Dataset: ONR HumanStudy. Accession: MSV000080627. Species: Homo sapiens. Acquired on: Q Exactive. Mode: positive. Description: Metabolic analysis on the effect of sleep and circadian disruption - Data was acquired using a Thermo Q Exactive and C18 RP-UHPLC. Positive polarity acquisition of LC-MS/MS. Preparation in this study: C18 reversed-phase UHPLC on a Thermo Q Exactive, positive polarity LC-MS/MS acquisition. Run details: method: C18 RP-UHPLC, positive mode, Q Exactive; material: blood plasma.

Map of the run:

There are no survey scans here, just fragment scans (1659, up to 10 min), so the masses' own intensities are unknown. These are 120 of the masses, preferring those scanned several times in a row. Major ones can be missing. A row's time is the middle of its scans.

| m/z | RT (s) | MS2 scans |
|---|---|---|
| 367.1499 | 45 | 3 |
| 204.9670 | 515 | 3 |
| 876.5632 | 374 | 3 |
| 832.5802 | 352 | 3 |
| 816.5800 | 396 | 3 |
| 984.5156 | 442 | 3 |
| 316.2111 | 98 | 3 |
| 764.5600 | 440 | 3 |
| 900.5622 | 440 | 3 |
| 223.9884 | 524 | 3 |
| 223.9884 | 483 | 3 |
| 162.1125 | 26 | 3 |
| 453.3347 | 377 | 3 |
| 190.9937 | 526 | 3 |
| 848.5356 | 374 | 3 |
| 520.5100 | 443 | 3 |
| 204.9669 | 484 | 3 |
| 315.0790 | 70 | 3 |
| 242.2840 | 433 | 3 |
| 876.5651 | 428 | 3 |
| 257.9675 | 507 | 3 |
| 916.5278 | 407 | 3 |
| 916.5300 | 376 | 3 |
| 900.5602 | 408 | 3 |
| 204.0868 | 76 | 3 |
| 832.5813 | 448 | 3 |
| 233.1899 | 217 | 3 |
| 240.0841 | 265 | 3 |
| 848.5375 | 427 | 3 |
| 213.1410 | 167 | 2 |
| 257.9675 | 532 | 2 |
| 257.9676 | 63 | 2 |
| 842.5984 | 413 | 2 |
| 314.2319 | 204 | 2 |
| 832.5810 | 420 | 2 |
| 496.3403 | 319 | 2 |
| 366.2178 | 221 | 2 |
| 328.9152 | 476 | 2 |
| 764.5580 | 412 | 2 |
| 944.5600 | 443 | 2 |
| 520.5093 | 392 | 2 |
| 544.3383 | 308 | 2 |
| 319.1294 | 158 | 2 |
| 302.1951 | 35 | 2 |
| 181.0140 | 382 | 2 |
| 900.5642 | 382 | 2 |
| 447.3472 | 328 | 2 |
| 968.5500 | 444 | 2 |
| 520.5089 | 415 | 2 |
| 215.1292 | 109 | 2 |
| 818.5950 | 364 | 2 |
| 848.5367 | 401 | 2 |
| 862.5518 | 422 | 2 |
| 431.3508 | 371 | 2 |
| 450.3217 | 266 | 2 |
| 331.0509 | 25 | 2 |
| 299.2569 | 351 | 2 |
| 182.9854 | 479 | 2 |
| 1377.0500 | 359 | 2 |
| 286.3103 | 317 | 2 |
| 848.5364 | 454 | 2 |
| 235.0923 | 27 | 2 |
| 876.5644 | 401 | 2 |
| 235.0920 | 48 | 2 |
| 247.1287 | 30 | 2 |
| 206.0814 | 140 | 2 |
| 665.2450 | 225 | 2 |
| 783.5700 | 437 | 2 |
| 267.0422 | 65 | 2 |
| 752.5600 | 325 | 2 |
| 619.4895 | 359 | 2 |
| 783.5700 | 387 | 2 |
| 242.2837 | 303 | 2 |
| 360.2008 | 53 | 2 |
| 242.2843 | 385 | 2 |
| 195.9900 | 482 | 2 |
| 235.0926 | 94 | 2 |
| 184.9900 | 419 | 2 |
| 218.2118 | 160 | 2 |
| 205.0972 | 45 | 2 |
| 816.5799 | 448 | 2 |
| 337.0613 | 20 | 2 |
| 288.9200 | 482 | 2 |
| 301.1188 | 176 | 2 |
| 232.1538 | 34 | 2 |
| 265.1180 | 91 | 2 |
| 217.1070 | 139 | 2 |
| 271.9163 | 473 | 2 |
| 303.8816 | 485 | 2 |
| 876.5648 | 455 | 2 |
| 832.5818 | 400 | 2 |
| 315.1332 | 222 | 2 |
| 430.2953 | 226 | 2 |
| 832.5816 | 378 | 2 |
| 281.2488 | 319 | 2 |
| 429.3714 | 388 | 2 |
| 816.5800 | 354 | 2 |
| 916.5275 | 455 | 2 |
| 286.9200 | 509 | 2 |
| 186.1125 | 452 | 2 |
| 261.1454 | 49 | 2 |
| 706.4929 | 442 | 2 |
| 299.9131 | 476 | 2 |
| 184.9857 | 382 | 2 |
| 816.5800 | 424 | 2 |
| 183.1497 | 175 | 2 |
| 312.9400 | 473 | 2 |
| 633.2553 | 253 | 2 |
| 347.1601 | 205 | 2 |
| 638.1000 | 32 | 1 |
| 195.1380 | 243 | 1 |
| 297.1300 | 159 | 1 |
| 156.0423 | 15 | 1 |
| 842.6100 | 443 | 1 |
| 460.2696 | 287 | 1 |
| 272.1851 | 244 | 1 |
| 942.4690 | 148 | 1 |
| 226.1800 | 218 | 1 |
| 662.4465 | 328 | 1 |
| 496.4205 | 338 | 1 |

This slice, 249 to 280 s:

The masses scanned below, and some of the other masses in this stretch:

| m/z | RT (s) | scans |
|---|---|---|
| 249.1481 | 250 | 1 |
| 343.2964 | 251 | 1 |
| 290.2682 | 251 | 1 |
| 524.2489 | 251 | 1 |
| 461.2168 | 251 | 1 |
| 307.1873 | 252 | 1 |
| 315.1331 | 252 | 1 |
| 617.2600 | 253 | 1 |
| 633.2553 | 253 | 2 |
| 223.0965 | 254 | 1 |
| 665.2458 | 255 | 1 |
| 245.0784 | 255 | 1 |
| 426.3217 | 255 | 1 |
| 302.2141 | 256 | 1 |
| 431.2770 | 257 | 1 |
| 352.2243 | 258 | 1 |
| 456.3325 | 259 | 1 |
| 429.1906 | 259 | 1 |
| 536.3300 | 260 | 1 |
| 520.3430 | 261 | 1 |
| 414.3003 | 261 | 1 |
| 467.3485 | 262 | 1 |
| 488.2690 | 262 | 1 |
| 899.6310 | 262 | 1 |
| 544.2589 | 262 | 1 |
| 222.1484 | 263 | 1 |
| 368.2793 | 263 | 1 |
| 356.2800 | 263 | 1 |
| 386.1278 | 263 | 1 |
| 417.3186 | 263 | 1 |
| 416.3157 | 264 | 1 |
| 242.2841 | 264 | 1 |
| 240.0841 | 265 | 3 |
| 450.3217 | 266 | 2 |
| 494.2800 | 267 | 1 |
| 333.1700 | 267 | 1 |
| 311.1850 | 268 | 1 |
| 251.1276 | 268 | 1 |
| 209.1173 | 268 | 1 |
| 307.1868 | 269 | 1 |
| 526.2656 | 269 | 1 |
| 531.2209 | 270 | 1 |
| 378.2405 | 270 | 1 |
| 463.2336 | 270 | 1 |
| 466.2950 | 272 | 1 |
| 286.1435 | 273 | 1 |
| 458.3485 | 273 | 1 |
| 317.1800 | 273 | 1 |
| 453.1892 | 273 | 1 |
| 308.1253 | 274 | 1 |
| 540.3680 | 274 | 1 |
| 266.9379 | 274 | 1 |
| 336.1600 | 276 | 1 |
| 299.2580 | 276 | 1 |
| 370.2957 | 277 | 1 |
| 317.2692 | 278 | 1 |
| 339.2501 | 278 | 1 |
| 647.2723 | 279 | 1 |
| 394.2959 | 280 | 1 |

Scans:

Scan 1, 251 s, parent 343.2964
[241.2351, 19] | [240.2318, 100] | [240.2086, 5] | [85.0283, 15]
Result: [M]+ of C19H39N2O3: Lauramidopropyl betaine, CCCCCCCCCCCC(=O)NCCC[N+](C)(C)CC(=O)[O-], or an isomer much like it.
Peak formulas, by exact mass:
240.2318 C15H30NO+
85.0283 C4H5O2+

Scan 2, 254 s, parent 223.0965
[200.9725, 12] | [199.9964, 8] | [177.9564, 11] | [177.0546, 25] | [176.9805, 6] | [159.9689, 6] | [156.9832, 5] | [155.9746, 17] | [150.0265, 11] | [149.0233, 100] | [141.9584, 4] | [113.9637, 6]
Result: [M+H]+ of C12H14O4: Diethyl phthalate, CCOC(=O)c1ccccc1C(=O)OCC. Likely class: Benzene and substituted derivatives.
Chance of each structure for C12H14O4 [M+H]+:
Diethyl phthalate, CCOC(=O)c1ccccc1C(=O)OCC (0.93)
other (0.07)
Peak formulas, by exact mass:
177.0546 C10H9O3+
149.0233 C8H5O3+

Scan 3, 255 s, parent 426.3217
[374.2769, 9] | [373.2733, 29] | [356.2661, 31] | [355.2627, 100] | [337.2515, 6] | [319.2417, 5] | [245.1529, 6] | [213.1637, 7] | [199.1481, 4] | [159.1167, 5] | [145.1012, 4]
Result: [M+NH4]+ of cholic acid (C24H40O5); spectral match. CC(CCC(=O)O)C1CCC2C3C(O)CC4CC(O)CCC4(C)C3CC(O)C12C.
Peak formulas, by exact mass:
373.2733 C24H37O3+
355.2627 C24H35O2+
337.2515 C24H33O+
213.1637 C16H21+
199.1481 C15H19+
159.1167 C12H15+
145.1012 C11H13+

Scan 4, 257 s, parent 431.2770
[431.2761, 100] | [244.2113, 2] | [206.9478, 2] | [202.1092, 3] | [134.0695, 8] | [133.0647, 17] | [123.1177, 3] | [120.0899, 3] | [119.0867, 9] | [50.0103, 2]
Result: Elutes with scan 3, and the two masses fit one molecule, C24H40O5, as [M+NH4]+ there and [M+Na]+ here. [M+Na]+ of C24H40O5: cholic acid, CC(CCC(=O)O)C1CCC2C3C(O)CC4CC(O)CCC4(C)C3CC(O)C12C, or an isomer much like it. This ion alone may not settle the call.
Peak formulas, by exact mass:
431.2761 precursor
133.0647 C9H9O+
123.1177 C9H15+

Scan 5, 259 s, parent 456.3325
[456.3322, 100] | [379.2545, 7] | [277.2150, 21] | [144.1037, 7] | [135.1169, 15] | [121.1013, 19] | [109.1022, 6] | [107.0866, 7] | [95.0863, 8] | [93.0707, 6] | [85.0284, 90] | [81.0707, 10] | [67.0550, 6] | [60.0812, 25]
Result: CAR 18:2;O2, C25H45NO6, [M+H]+; acylcarnitine by its class-specific fragments.
Peak formulas, by exact mass:
456.3322 precursor
277.2150 C18H29O2+
135.1169 C10H15+
121.1013 C9H13+
95.0863 C7H11+
93.0707 C7H9+
85.0284 C4H5O2+
81.0707 C6H9+
67.0550 C5H7+
60.0812 C3H10N+

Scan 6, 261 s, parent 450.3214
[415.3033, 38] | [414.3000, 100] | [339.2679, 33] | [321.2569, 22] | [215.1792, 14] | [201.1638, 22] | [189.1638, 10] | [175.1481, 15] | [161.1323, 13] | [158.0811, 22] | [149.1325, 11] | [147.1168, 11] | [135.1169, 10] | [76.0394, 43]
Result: Putatively Glycoursodeoxycholic acid (C26H43NO5, [M+H]+): CC(CCC(=O)NCC(=O)O)C1CCC2C3C(O)CC4CC(O)CCC4(C)C3CCC12C.
Peak formulas, by exact mass:
414.3000 C26H40NO3+
339.2679 C24H35O+
321.2569 C24H33+
215.1792 C16H23+
201.1638 C15H21+
189.1638 C14H21+
175.1481 C13H19+
161.1323 C12H17+
158.0811 C7H12NO3+
149.1325 C11H17+
147.1168 C11H15+
135.1169 C10H15+
76.0394 C2H6NO2+

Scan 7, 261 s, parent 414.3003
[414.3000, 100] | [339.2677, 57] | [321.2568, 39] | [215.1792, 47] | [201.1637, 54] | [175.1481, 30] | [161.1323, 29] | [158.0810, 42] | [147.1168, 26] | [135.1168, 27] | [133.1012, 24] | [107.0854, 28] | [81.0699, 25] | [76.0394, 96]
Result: Composition C26H40NO3+; not identified further. May be an in-source fragment.
Peak formulas, by exact mass:
414.3000 precursor
339.2677 C24H35O+
321.2568 C24H33+
215.1792 C16H23+
201.1637 C15H21+
175.1481 C13H19+
161.1323 C12H17+
158.0810 C7H12NO3+
147.1168 C11H15+
135.1168 C10H15+
133.1012 C10H13+
107.0854 C8H11+
81.0699 C6H9+
76.0394 C2H6NO2+

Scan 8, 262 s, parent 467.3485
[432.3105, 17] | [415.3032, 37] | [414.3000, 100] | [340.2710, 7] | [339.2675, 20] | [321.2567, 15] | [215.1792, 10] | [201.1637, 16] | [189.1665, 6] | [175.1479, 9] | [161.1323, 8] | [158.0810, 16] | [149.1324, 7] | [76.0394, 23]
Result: Appears at about the same time as scan 6, and together they fit one molecule, C26H43NO5, as [M+H]+ there and [M+NH4]+ here. [M+NH4]+ of C26H43NO5; probably Glycoursodeoxycholic acid, CC(CCC(=O)NCC(=O)O)C1CCC2C3C(O)CC4CC(O)CCC4(C)C3CCC12C or a near isomer.
Peak formulas, by exact mass:
432.3105 C26H42NO4+
414.3000 C26H40NO3+
339.2675 C24H35O+
321.2567 C24H33+
215.1792 C16H23+
201.1637 C15H21+
175.1479 C13H19+
161.1323 C12H17+
158.0810 C7H12NO3+
149.1324 C11H17+
76.0394 C2H6NO2+

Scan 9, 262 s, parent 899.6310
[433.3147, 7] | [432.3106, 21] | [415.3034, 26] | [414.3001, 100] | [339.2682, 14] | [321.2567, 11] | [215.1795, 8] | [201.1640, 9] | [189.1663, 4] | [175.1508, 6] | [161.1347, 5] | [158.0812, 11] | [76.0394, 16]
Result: Elutes with scan 6, and together they fit one molecule, C26H43NO5, as [M+H]+ there and [2M+H]+ here. The ion is then C52H87N2O10+.
Peak formulas, by exact mass:
432.3106 C26H42NO4+
414.3001 C26H40NO3+
339.2682 C24H35O+
321.2567 C24H33+
215.1795 C16H23+
201.1640 C15H21+
158.0812 C7H12NO3+
76.0394 C2H6NO2+

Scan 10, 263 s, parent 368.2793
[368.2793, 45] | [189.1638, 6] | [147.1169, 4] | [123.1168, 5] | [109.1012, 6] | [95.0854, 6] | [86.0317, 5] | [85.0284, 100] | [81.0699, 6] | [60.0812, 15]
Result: Composition C21H38NO4+; not identified further.
Peak formulas, by exact mass:
368.2793 precursor
189.1638 C14H21+
147.1169 C11H15+
123.1168 C9H15+
109.1012 C8H13+
95.0854 C7H11+
85.0284 C4H5O2+
81.0699 C6H9+
60.0812 C3H10N+

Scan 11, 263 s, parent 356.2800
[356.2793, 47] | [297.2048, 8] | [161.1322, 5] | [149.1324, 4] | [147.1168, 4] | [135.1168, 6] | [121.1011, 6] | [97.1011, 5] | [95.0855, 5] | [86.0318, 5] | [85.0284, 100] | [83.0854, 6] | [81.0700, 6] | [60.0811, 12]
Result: Lipid: CAR 13:1 (C20H37NO4, [M+H]+).
Peak formulas, by exact mass:
356.2793 precursor
297.2048 C17H29O4+
161.1322 C12H17+
149.1324 C11H17+
147.1168 C11H15+
135.1168 C10H15+
121.1011 C9H13+
97.1011 C7H13+
95.0855 C7H11+
85.0284 C4H5O2+
83.0854 C6H11+
81.0700 C6H9+
60.0811 C3H10N+

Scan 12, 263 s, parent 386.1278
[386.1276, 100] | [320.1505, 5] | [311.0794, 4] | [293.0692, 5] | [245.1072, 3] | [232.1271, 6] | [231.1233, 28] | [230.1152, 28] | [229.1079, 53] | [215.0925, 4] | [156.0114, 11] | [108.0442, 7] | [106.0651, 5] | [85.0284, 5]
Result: Level 3: related to the [M+H]+ ion of Sulfapyrazole, Cc1cc(NS(=O)(=O)c2ccc(N)cc2)n(-c2ccccc2)n1, with +C2H3NO (+57.0215 Da). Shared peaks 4, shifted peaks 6. So [M+H]+ of C18H19N5O3S. The scaffold is a hypothesis.
Peak formulas, by exact mass:
386.1276 precursor
293.0692 C12H13N4O3S+
231.1233 C12H15N4O+
230.1152 C12H14N4O+•
229.1079 C12H13N4O+
215.0925 C11H11N4O+
156.0114 C6H6NO2S+
108.0442 C6H6NO+
106.0651 C7H8N+

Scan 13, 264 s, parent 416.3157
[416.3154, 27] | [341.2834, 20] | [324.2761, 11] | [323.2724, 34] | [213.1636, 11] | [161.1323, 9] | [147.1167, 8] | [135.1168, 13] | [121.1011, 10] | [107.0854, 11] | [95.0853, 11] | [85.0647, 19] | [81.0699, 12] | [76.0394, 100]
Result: Composition C26H42NO3+; not identified further.
Peak formulas, by exact mass:
416.3154 precursor
341.2834 C24H37O+
323.2724 C24H35+
213.1636 C16H21+
161.1323 C12H17+
147.1167 C11H15+
135.1168 C10H15+
121.1011 C9H13+
107.0854 C8H11+
95.0853 C7H11+
85.0647 C5H9O+
81.0699 C6H9+
76.0394 C2H6NO2+

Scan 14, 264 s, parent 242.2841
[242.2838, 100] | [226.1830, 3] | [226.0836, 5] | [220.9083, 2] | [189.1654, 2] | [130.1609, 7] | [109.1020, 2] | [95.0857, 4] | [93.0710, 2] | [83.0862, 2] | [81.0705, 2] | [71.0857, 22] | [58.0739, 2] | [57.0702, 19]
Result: Composition C16H36N+; not identified further.
Peak formulas, by exact mass:
242.2838 precursor
83.0862 C6H11+
71.0857 C5H11+
57.0702 C4H9+

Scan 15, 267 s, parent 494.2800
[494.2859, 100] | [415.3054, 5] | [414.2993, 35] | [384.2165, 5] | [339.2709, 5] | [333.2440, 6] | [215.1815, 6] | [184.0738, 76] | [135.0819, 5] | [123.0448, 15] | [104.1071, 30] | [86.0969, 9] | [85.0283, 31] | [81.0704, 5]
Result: By mass alone: 123.0448 C7H7O2+, 104.1071 C5H14NO+, 86.0969 C5H12N+, 85.0283 C4H5O2+, 81.0704 C6H9+. Possible markers: 104.1071 (choline).

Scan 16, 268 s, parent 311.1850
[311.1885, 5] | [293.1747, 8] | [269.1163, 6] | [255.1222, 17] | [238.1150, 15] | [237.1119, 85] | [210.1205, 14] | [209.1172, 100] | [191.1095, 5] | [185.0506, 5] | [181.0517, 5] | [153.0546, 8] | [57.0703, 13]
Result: Tentative composition C17H27O5+.
Peak formulas, by exact mass:
311.1885 precursor
293.1747 C17H25O4+
255.1222 C13H19O5+
237.1119 C13H17O4+
209.1172 C12H17O3+
153.0546 C8H9O3+
57.0703 C4H9+

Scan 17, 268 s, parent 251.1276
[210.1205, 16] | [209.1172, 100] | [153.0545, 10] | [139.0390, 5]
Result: Composition C14H19O4+; not identified further.
Chance of each structure:
CCCCCc1oc(CCC(=O)O)c(C(=O)O)c1C as [M+H-H2O]+ (0.12)
(7-methoxy-2,2-dimethyl-3,4-dihydrochromen-6-yl) acetate, COc1cc2c(cc1OC(C)=O)CCC(C)(C)O2 as [M+H]+ (0.10)
other (0.78)
Peak formulas, by exact mass:
209.1172 C12H17O3+
153.0545 C8H9O3+
139.0390 C7H7O3+

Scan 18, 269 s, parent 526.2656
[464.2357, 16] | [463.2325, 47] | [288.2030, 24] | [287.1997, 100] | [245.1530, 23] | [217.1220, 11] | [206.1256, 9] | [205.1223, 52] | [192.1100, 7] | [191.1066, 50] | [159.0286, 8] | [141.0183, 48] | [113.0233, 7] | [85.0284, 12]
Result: Ion C26H40NO10+, likely [M+NH4]+ of C26H36O10; structure open.
Peak formulas, by exact mass:
463.2325 C25H35O8+
287.1997 C19H27O2+
245.1530 C16H21O2+
217.1220 C14H17O2+
205.1223 C13H17O2+
191.1066 C12H15O2+
159.0286 C6H7O5+
141.0183 C6H5O4+
113.0233 C5H5O3+
85.0284 C4H5O2+

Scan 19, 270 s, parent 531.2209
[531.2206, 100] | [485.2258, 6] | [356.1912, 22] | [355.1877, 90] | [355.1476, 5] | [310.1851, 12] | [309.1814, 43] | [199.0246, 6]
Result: Comes out with scan 18, and the two masses fit one molecule, C26H36O10, as [M+NH4]+ there and [M+Na]+ here. So this ion is probably C26H36NaO10+.
Peak formulas, by exact mass:
531.2206 precursor
355.1877 C20H28NaO4+
309.1814 C19H26NaO2+
199.0246 C8H7O6+

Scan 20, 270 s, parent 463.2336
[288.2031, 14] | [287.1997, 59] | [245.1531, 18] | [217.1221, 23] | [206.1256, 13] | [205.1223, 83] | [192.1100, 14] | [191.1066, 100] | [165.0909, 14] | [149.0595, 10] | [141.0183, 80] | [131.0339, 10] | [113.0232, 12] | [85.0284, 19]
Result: Composition C25H35O8+; not identified further.
Peak formulas, by exact mass:
287.1997 C19H27O2+
245.1531 C16H21O2+
217.1221 C14H17O2+
205.1223 C13H17O2+
191.1066 C12H15O2+
165.0909 C10H13O2+
149.0595 C9H9O2+
141.0183 C6H5O4+
131.0339 C5H7O4+
113.0232 C5H5O3+
85.0284 C4H5O2+

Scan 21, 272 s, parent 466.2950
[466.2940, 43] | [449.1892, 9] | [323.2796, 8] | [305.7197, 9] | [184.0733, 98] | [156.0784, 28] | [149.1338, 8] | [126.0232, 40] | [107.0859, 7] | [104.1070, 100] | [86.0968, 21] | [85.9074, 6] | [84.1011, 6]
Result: lysophosphatidylcholine; LPC 14:1; C22H44NO7P; [M+H]+.
Peak formulas, by exact mass:
466.2940 precursor
184.0733 C5H15NO4P+
156.0784 C4H15NO3P+
107.0859 C8H11+
104.1070 C5H14NO+
86.0968 C5H12N+

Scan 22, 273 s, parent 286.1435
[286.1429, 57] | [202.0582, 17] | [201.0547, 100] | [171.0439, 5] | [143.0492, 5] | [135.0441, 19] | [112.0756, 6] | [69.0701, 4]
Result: Neutral formula C17H19NO3 ([M+H]+); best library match Piperine, SMILES O=C(C=CC=Cc1ccc2c(c1)OCO2)N1CCCCC1.
Peak formulas, by exact mass:
286.1429 precursor
201.0547 C12H9O3+
171.0439 C11H7O2+
143.0492 C10H7O+
135.0441 C8H7O2+
112.0756 C6H10NO+
69.0701 C5H9+

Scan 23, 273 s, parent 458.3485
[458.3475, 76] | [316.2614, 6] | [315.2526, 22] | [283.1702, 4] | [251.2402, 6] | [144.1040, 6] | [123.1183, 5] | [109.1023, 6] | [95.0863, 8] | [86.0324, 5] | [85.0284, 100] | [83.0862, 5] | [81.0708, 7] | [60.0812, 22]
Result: acylcarnitine; CAR 18:1;O2; C25H47NO6; [M+H]+.
Peak formulas, by exact mass:
458.3475 precursor
315.2526 C18H35O4+
95.0863 C7H11+
85.0284 C4H5O2+
83.0862 C6H11+
81.0708 C6H9+
60.0812 C3H10N+

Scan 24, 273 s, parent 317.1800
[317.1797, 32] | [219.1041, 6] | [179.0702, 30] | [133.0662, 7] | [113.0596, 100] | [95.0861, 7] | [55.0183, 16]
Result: By mass alone: 95.0861 C7H11+, 55.0183 C3H3O+.

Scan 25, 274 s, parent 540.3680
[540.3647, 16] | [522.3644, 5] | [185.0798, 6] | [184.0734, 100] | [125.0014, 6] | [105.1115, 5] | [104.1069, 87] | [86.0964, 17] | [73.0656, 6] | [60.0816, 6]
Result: Ion C26H55NO8P+, likely [M+H]+ of C26H54NO8P; structure open.
Peak formulas, by exact mass:
540.3647 precursor
185.0798 C9H13O4+
184.0734 C5H15NO4P+
104.1069 C5H14NO+
86.0964 C5H12N+
73.0656 C4H9O+
60.0816 C3H10N+

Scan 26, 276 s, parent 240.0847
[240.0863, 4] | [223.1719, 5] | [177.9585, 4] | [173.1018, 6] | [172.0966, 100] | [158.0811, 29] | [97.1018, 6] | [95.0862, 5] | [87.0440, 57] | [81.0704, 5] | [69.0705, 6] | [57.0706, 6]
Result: Ion C11H14NO5+, likely [M+H]+ of C11H13NO5; structure open.
Peak formulas, by exact mass:
240.0863 precursor
158.0811 C7H12NO3+
95.0862 C7H11+
87.0440 C4H7O2+
81.0704 C6H9+
69.0705 C5H9+
57.0706 C4H9+

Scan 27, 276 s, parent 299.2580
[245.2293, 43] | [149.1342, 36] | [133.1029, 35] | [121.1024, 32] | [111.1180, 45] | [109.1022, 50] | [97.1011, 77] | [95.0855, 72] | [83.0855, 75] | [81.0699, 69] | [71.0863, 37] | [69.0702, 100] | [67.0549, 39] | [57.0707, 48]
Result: Composition C18H35O3+; not identified further.
Peak formulas, by exact mass:
97.1011 C7H13+
95.0855 C7H11+
83.0855 C6H11+
81.0699 C6H9+
71.0863 C5H11+
69.0702 C5H9+
67.0549 C5H7+
57.0707 C4H9+

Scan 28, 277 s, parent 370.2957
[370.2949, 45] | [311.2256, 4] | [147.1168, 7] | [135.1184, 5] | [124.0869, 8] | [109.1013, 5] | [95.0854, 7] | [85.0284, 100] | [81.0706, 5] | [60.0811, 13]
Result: Ion C21H40NO4+, likely [M]+ of C21H40NO4; structure open.
Peak formulas, by exact mass:
370.2949 precursor
147.1168 C11H15+
109.1013 C8H13+
95.0854 C7H11+
85.0284 C4H5O2+
81.0706 C6H9+
60.0811 C3H10N+

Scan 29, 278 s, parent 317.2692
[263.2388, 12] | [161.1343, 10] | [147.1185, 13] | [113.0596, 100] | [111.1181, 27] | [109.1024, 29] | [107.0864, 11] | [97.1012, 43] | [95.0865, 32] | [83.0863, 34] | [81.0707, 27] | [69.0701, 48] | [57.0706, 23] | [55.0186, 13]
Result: Ion C18H37O4+, likely [M+H]+ of C18H36O4; structure open. Likely class: Fatty Acyls.
Peak formulas, by exact mass:
113.0596 C6H9O2+
107.0864 C8H11+
97.1012 C7H13+
95.0865 C7H11+
83.0863 C6H11+
81.0707 C6H9+
69.0701 C5H9+
57.0706 C4H9+
55.0186 C3H3O+

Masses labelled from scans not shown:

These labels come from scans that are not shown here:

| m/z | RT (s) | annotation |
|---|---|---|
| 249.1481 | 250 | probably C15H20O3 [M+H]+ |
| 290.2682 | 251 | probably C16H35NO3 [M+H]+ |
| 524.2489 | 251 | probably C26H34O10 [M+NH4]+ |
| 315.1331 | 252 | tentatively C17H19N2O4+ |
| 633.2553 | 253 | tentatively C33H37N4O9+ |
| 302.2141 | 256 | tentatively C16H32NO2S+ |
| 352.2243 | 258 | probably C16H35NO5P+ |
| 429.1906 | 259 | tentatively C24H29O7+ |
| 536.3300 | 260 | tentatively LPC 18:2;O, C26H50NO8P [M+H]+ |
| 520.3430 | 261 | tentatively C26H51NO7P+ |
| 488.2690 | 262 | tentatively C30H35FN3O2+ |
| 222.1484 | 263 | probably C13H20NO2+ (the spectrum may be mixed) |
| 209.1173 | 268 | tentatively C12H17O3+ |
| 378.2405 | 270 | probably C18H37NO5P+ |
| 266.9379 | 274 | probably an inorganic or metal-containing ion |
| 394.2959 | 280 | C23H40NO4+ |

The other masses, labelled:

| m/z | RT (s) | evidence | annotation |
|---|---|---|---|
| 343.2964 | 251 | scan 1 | Lauramidopropyl betaine or an isomer, C19H39N2O3 [M]+, usually a lab contaminant |
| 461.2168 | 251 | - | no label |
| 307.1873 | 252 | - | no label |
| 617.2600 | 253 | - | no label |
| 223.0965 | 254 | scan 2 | Diethyl phthalate, C12H14O4 [M+H]+, usually a lab contaminant |
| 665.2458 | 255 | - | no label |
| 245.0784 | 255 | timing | probably [M+Na]+ of the molecule that gives 223.0965 (Diethyl phthalate), usually a lab contaminant |
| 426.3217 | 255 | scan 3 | putatively cholic acid, C24H40O5 [M+NH4]+ |
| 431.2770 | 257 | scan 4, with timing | probably [M+Na]+ of the molecule that gives 426.3217 (putatively cholic acid) |
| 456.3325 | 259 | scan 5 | CAR 18:2;O2, C25H45NO6 [M+H]+ |
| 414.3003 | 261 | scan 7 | C26H40NO3+ |
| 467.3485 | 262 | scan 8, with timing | probably [M+NH4]+ of the molecule that gives 450.3217 (putatively Glycoursodeoxycholic acid) |
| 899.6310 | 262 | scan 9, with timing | probably [2M+H]+ of the molecule that gives 450.3217 (putatively Glycoursodeoxycholic acid) |
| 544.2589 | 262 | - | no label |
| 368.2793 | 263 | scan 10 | C21H38NO4+ |
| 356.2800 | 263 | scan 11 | CAR 13:1, C20H37NO4 [M+H]+ |
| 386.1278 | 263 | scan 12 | probably C18H19N5O3S [M+H]+ |
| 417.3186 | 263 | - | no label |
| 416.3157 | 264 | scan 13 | C26H42NO3+ |
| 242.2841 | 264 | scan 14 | C16H36N+ |
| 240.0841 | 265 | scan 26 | probably C11H13NO5 [M+H]+ |
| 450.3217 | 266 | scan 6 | putatively Glycoursodeoxycholic acid, C26H43NO5 [M+H]+ |
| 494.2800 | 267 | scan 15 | no label |
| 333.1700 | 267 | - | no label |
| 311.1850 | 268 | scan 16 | tentatively C17H27O5+ |
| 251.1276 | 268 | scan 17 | C14H19O4+ |
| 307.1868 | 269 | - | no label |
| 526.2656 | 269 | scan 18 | probably C26H36O10 [M+NH4]+ |
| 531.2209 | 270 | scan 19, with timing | probably [M+Na]+ of the molecule that gives 526.2656 (C26H36O10) |
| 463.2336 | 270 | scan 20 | C25H35O8+ |
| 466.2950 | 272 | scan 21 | LPC 14:1, C22H44NO7P [M+H]+ |
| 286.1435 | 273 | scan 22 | putatively Piperine, C17H19NO3 [M+H]+ |
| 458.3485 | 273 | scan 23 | CAR 18:1;O2, C25H47NO6 [M+H]+ |
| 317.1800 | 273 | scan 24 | no label |
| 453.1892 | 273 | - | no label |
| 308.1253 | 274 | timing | probably [M+Na]+ of the molecule that gives 286.1435 (putatively Piperine) |
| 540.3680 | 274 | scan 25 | probably C26H54NO8P [M+H]+ |
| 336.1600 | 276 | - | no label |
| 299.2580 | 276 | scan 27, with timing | probably [M+H-H2O]+ of the molecule that gives 317.2692 (C18H36O4) |
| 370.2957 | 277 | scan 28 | probably C21H40NO4 [M]+ |
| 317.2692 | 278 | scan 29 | probably C18H36O4 [M+H]+ |
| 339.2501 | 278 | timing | probably [M+Na]+ of the molecule that gives 317.2692 (C18H36O4) |
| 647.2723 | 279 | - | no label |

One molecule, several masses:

- At 254 s, 2 masses probably come from one molecule, Diethyl phthalate (C12H14O4), usually a lab contaminant: 223.0965 [M+H]+ and 245.0784 [M+Na]+.
- At 255 s, 2 masses probably come from one molecule, putatively cholic acid (C24H40O5): 426.3217 [M+NH4]+ and 431.2770 [M+Na]+.
- At 266 s, 3 masses probably come from one molecule, putatively Glycoursodeoxycholic acid (C26H43NO5): 450.3217 [M+H]+, 467.3485 [M+NH4]+ and 899.6310 [2M+H]+.
- At 269 s, 2 masses probably come from one molecule, C26H36O10: 526.2656 [M+NH4]+ and 531.2209 [M+Na]+.
- At 273 s, 2 masses probably come from one molecule, putatively Piperine (C17H19NO3): 286.1435 [M+H]+ and 308.1253 [M+Na]+.
- At 278 s, 3 masses probably come from one molecule, C18H36O4: 317.2692 [M+H]+, 339.2501 [M+Na]+ and 299.2580 [M+H-H2O]+.